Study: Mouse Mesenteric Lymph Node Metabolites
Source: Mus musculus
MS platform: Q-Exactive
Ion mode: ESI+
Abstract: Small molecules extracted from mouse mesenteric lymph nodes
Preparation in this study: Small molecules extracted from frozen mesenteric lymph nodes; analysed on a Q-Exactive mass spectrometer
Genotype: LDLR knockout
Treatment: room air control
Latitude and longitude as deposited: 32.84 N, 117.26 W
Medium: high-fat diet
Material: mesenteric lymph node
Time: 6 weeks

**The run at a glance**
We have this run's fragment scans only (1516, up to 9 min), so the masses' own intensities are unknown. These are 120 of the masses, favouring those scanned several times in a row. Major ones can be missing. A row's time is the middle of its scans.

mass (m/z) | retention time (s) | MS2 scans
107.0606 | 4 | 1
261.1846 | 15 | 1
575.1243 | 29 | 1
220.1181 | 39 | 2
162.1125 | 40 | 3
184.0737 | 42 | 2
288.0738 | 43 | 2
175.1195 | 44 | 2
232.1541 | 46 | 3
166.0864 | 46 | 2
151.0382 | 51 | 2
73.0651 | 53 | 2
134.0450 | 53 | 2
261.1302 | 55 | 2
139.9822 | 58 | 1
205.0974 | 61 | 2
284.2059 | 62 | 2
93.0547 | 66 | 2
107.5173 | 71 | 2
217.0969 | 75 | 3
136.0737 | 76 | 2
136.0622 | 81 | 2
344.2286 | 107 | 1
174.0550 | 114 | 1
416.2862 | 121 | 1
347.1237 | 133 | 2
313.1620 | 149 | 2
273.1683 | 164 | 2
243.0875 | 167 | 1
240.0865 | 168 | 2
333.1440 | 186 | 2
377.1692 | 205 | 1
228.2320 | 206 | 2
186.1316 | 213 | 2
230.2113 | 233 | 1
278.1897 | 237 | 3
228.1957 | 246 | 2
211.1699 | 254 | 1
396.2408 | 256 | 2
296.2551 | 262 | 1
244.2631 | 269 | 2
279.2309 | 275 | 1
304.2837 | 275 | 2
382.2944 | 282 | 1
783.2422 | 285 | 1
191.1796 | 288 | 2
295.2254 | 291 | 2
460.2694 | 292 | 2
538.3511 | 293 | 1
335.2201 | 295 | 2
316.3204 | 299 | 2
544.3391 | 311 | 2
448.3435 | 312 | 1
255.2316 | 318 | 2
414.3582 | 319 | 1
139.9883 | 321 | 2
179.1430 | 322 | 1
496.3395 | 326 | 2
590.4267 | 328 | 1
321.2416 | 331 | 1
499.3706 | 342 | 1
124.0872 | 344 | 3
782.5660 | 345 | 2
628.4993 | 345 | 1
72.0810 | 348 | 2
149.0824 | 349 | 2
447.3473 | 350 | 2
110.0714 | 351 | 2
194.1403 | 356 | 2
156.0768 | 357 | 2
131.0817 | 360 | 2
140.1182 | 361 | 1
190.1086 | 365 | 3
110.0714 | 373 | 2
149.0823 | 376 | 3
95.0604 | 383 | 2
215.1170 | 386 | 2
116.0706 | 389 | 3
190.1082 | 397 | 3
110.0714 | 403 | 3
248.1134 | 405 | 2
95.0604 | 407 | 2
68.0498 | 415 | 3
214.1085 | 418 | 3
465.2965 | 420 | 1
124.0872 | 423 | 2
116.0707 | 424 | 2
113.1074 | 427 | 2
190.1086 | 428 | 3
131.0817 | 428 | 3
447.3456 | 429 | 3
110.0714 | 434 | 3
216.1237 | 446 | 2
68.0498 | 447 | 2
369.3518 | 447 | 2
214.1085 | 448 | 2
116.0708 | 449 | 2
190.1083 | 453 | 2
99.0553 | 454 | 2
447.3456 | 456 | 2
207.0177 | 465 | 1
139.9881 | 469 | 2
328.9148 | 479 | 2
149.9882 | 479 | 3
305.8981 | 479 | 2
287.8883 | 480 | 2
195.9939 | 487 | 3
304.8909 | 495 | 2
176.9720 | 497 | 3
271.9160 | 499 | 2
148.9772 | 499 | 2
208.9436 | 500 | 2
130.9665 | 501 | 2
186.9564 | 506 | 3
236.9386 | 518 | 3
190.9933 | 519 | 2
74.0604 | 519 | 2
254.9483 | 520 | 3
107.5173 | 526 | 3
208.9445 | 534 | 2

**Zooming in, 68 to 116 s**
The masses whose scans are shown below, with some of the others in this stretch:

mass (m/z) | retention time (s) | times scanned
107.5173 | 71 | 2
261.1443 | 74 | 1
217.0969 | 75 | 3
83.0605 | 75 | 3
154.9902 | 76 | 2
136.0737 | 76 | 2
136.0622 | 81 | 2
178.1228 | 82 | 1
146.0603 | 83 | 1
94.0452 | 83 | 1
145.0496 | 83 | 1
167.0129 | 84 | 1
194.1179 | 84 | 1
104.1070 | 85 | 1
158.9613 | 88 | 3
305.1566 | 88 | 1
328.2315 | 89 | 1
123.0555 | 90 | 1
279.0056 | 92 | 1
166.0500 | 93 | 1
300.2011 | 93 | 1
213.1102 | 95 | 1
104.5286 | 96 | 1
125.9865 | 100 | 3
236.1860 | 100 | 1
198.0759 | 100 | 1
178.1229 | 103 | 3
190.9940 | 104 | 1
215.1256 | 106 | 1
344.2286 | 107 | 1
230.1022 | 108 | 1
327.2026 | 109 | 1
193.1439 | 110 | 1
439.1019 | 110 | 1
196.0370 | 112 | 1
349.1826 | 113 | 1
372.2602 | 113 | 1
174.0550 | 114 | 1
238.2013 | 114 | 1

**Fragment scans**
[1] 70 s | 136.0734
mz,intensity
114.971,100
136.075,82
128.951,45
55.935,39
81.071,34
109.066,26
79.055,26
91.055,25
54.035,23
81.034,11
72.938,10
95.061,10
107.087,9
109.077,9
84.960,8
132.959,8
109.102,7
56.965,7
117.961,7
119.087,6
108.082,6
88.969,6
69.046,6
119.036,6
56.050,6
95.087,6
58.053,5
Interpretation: Small ions: 95.061 C5H7N2+, 81.071 C6H9+, 69.046 C3H5N2+, 56.050 C3H6N+, 54.035 C3H4N+.

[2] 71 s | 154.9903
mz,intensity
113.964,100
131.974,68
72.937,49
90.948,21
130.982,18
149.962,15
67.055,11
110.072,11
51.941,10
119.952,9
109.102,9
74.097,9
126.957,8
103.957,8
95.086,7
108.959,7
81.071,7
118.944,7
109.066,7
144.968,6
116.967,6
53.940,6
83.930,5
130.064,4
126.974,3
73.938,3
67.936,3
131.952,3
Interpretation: Reads as inorganic or metal-containing ion. Estimated probability 0.80.

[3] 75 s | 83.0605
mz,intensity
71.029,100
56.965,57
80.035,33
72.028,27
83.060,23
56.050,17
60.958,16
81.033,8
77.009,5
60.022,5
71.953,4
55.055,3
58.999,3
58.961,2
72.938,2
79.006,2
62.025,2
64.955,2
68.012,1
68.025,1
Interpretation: Best ion formula, uncertain: C4H7N2+. This spectrum alone may not be enough to confirm it. Much of the strong signal is not assigned to this ion.

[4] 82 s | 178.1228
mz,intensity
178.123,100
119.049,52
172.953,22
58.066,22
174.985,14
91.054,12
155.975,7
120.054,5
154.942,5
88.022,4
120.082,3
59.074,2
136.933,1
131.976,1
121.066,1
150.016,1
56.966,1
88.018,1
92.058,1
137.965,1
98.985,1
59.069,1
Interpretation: The ion is C11H16NO+. Estimated probability 0.99. Class: Benzene and substituted derivatives.
Structure candidates for C11H16NO [M]+, most likely first: (2-formylphenyl)methyl-trimethylazanium, C[N+](C)(C)Cc1ccccc1C=O 28% | (3-formylphenyl)methyl-trimethylazanium, C[N+](C)(C)Cc1cccc(C=O)c1 22% | trimethyl(phenacyl)azanium, C[N+](C)(C)CC(=O)c1ccccc1 10% | not listed 40%
Assigned peaks: 58.066: C3H8N+ | 91.054: C7H7+ | 119.049: C8H7O+ | 120.082: C8H10N+ | 178.123: C11H16NO+ precursor

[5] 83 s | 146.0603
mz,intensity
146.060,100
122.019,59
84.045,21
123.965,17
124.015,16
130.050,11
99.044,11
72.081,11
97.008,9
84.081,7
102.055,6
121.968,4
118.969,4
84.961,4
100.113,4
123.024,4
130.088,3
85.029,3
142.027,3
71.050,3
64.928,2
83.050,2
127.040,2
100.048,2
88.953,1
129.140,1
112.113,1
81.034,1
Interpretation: Best ion formula, uncertain: C9H8NO+. Much of the strong signal is not assigned to this ion.

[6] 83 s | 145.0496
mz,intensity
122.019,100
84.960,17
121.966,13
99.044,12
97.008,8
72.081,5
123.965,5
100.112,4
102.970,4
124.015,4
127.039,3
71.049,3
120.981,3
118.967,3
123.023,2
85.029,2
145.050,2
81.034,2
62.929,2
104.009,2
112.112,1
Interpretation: The ion is C6H9O4+. Much of the strong signal is not assigned to this ion.

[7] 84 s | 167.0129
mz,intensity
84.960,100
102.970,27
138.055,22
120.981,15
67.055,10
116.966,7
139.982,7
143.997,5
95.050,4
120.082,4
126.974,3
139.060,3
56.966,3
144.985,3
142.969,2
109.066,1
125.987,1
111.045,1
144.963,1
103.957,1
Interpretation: Reads as inorganic or metal-containing ion. Estimated probability 0.80.

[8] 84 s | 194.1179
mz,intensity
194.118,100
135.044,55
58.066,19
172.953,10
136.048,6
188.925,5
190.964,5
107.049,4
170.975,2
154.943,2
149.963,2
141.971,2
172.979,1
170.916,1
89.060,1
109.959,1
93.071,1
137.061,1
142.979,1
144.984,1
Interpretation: The ion is C11H16NO2+. Estimated probability 0.99.
Structure candidates for C11H16NO2 [M]+, most likely first: (4-carboxyphenyl)methyl-trimethylazanium, C[N+](C)(C)Cc1ccc(C(=O)O)cc1 15% | C[N+](C)(C)CC(=O)c1ccc(O)cc1 (in silico) 7% | not listed 78%
Assigned peaks: 58.066: C3H8N+ | 107.049: C7H7O+ | 135.044: C8H7O2+ | 194.118: C11H16NO2+ precursor

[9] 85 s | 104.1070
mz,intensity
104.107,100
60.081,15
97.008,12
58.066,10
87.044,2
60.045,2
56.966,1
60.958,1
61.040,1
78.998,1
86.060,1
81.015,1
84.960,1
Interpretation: [M]+ of C5H14NO, probably Choline, C[N+](C)(C)CCO. Estimated probability 0.88. Class: Organonitrogen compounds. A better scan would help confirm this.
Structure candidates for C5H14NO [M]+, most likely first: Choline, C[N+](C)(C)CCO 88% | not listed 12%
Assigned peaks: 58.066: C3H8N+ dimethyliminium | 60.045: C2H6NO+ | 60.081: C3H10N+ protonated trimethylamine | 104.107: C5H14NO+ precursor

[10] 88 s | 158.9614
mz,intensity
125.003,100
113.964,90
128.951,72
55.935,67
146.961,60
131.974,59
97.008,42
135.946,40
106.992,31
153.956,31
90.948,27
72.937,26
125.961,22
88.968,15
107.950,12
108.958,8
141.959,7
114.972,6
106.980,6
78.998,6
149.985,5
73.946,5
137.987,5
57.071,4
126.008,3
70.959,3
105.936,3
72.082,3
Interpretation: Reads as salt cluster ion. Estimated probability 0.80.

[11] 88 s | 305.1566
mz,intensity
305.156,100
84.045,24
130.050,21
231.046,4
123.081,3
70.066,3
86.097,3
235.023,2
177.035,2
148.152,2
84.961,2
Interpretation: Small ions: 130.050 C5H8NO3+, 86.097 C5H12N+, 84.045 C4H6NO+, 70.066 C4H8N+.

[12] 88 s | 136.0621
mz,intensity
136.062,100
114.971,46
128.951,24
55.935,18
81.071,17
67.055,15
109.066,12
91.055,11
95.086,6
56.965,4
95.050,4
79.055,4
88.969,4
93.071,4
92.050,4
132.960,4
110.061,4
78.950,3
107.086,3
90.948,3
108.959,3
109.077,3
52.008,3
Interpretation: Best ion formula, uncertain: C5H6N5+. Much of the strong signal is not assigned to this ion.

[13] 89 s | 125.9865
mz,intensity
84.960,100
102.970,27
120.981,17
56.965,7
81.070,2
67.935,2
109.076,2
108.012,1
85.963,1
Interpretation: Probably not a sample metabolite as such: calcium adduct ion, CaC3H4NO2+. Estimated probability 0.65.

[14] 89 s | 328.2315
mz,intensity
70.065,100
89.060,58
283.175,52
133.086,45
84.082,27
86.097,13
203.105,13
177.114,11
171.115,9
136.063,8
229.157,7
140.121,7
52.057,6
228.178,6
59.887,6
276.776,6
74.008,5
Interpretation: Best ion formula, uncertain: C14H34NO7+. A better scan would help confirm this. Estimated probability 0.75.
Assigned peaks: 89.060: C4H9O2+ | 133.086: C6H13O3+ | 177.114: C8H17O4+ | 283.175: C12H27O7+

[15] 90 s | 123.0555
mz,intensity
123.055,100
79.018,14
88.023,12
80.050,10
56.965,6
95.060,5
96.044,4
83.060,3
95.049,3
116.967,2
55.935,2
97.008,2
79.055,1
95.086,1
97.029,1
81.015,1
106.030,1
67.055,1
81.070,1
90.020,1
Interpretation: [M+H]+ of C6H6N2O; probably Nicotinamide, NC(=O)c1cccnc1 or a near isomer. Estimated probability 0.71. Class: Pyridines and derivatives.
Structure candidates for C6H6N2O [M+H]+, most likely first: Nicotinamide, NC(=O)c1cccnc1 39% | Isonicotinamide, NC(=O)c1ccncc1 3% | not listed 58%
Assigned peaks: 67.055: C5H7+ | 79.018: C5H3O+ | 80.050: C5H6N+ | 95.060: C5H7N2+ | 96.044: C5H6NO+ | 106.030: C6H4NO+ | 123.055: C6H7N2O+ precursor

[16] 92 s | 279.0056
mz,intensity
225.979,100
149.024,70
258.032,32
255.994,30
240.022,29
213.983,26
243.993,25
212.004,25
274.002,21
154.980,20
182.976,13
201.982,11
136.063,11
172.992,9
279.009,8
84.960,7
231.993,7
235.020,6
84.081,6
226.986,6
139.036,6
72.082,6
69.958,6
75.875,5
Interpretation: Small ions: 72.082 C4H10N+.

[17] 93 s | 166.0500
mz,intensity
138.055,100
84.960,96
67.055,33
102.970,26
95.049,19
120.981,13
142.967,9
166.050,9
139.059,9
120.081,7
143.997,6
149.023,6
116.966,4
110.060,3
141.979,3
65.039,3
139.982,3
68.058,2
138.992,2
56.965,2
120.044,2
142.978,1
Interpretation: Best ion formula, uncertain: C8H8NO3+. This spectrum alone may not be enough to confirm it. Estimated probability 0.72.
Assigned peaks: 67.055: C5H7+ | 95.049: C6H7O+ | 138.055: C7H8NO2+ | 149.023: C8H5O3+ | 166.050: C8H8NO3+ precursor

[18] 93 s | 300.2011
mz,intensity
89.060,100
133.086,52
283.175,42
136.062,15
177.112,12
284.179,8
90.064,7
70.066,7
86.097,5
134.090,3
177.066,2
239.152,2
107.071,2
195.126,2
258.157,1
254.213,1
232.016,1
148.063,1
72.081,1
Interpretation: [M+NH4]+ of C12H26O7, probably Hexaethylene glycol, OCCOCCOCCOCCOCCOCCO. Estimated probability 0.77.
Structure candidates for C12H26O7 [M+NH4]+, most likely first: Hexaethylene glycol, OCCOCCOCCOCCOCCOCCO 77% | not listed 23%
Assigned peaks: 89.060: C4H9O2+ | 133.086: C6H13O3+ | 283.175: C12H27O7+

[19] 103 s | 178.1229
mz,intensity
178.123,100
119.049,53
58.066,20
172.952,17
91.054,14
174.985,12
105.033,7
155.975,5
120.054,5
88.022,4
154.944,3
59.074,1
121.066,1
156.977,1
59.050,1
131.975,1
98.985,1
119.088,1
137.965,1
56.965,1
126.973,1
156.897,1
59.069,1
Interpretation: The ion is C11H16NO+. Estimated probability 0.99. Class: Benzene and substituted derivatives.
Structure candidates for C11H16NO [M]+, most likely first: (2-formylphenyl)methyl-trimethylazanium, C[N+](C)(C)Cc1ccccc1C=O 28% | (3-formylphenyl)methyl-trimethylazanium, C[N+](C)(C)Cc1cccc(C=O)c1 22% | trimethyl(phenacyl)azanium, C[N+](C)(C)CC(=O)c1ccccc1 10% | not listed 40%
Assigned peaks: 58.066: C3H8N+ | 91.054: C7H7+ | 105.033: C7H5O+ | 119.049: C8H7O+ | 178.123: C11H16NO+ precursor

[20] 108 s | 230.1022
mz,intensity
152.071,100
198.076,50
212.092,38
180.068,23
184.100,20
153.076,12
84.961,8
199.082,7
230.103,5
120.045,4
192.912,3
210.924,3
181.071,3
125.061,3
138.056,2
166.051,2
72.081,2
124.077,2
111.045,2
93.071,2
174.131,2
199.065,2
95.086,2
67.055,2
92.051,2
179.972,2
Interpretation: C10H16NO5+; most likely C10H15NO5 as [M+H]+. No structure assigned. Estimated probability 0.98.
Assigned peaks: 152.071: C8H10NO2+ | 198.076: C9H12NO4+ | 212.092: C10H14NO4+ | 230.103: C10H16NO5+ precursor

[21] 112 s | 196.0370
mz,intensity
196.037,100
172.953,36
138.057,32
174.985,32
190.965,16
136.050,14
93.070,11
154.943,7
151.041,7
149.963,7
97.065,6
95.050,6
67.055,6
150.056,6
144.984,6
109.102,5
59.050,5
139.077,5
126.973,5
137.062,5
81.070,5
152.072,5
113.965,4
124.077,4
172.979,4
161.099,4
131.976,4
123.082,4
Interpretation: Small ions: 59.050 C3H7O+.

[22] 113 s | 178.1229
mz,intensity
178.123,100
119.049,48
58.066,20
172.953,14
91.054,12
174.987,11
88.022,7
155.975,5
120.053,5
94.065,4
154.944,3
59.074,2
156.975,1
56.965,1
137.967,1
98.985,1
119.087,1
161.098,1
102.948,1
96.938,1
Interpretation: The ion is C11H16NO+. Estimated probability 0.99. Class: Benzene and substituted derivatives.
Structure candidates for C11H16NO [M]+, most likely first: (2-formylphenyl)methyl-trimethylazanium, C[N+](C)(C)Cc1ccccc1C=O 28% | (3-formylphenyl)methyl-trimethylazanium, C[N+](C)(C)Cc1cccc(C=O)c1 22% | trimethyl(phenacyl)azanium, C[N+](C)(C)CC(=O)c1ccccc1 10% | not listed 40%
Assigned peaks: 58.066: C3H8N+ | 91.054: C7H7+ | 94.065: C6H8N+ | 119.049: C8H7O+ | 178.123: C11H16NO+ precursor

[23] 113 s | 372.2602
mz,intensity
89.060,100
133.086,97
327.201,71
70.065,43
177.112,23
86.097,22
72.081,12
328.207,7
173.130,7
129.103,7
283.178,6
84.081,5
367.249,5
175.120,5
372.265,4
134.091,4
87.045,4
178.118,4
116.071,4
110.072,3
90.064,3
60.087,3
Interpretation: Best ion formula, uncertain: C16H38NO8+. Estimated probability 0.87.
Assigned peaks: 89.060: C4H9O2+ | 133.086: C6H13O3+ | 177.112: C8H17O4+ | 327.201: C14H31O8+

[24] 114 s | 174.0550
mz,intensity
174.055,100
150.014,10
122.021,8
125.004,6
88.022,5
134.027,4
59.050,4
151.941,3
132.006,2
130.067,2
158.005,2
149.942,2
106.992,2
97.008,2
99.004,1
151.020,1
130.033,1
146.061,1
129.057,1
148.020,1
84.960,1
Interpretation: Best ion formula, uncertain: C10H8NO2+. This spectrum alone may not be enough to confirm it.

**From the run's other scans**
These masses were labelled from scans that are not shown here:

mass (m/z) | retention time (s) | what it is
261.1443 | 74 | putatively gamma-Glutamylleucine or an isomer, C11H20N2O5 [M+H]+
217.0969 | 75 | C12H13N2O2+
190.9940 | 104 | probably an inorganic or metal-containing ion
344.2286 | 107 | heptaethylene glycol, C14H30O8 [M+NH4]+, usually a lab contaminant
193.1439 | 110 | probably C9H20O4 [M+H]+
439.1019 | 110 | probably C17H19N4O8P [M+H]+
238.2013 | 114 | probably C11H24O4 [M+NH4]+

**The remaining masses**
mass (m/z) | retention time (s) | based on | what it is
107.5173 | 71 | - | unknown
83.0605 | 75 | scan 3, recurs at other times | tentatively C4H7N2+ (the spectrum may be mixed) (perhaps background, or a peak's tail)
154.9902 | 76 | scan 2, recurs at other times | probably an inorganic or metal-containing ion (perhaps background, or a peak's tail)
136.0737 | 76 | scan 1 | unknown
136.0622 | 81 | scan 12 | tentatively C5H6N5+ (the spectrum may be mixed)
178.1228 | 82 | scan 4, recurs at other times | C11H16NO+ (perhaps background, or a peak's tail)
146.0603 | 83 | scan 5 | tentatively C9H8NO+ (the spectrum may be mixed)
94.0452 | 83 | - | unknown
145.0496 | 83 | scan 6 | probably C6H9O4+ (the spectrum may be mixed)
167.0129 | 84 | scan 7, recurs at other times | probably an inorganic or metal-containing ion (perhaps background, or a peak's tail)
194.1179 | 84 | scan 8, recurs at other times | C11H16NO2+ (perhaps background, or a peak's tail)
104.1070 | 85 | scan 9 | likely Choline, C5H14NO [M]+
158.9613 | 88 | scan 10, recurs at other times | probably a salt cluster ion (perhaps background, or a peak's tail)
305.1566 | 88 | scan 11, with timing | probably [M+Na]+ of the molecule that gives 300.2011 (likely Hexaethylene glycol), usually a lab contaminant
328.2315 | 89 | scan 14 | tentatively C14H34NO7+
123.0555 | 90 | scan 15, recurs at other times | likely Nicotinamide or an isomer, C6H6N2O [M+H]+ (perhaps background, or a peak's tail)
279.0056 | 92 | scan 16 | unknown
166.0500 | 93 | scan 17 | tentatively C8H8NO3+
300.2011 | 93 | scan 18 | likely Hexaethylene glycol, C12H26O7 [M+NH4]+, usually a lab contaminant
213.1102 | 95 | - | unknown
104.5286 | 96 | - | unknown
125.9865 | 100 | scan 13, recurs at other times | probably a calcium adduct ion (perhaps background, or a peak's tail)
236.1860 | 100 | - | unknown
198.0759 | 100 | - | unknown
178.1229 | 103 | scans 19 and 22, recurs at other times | C11H16NO+ (perhaps background, or a peak's tail)
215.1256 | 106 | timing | probably [M+Na]+ of the molecule that gives 193.1439 (C9H20O4)
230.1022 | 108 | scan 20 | probably C10H15NO5 [M+H]+
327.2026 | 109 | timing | probably [M+H]+ of the molecule that gives 344.2286 (heptaethylene glycol), usually a lab contaminant
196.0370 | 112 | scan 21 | unknown
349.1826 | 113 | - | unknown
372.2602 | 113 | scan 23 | tentatively C16H38NO8+
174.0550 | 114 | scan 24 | tentatively C10H8NO2+

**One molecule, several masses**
- At 93 s, 2 masses probably come from one molecule, likely Hexaethylene glycol (C12H26O7), usually a lab contaminant: 300.2011 [M+NH4]+ and 305.1566 [M+Na]+.
- At 107 s, 2 masses probably come from one molecule, heptaethylene glycol (C14H30O8), usually a lab contaminant: 344.2286 [M+NH4]+ and 327.2026 [M+H]+.
- At 110 s, 2 masses probably come from one molecule, C9H20O4: 193.1439 [M+H]+ and 215.1256 [M+Na]+.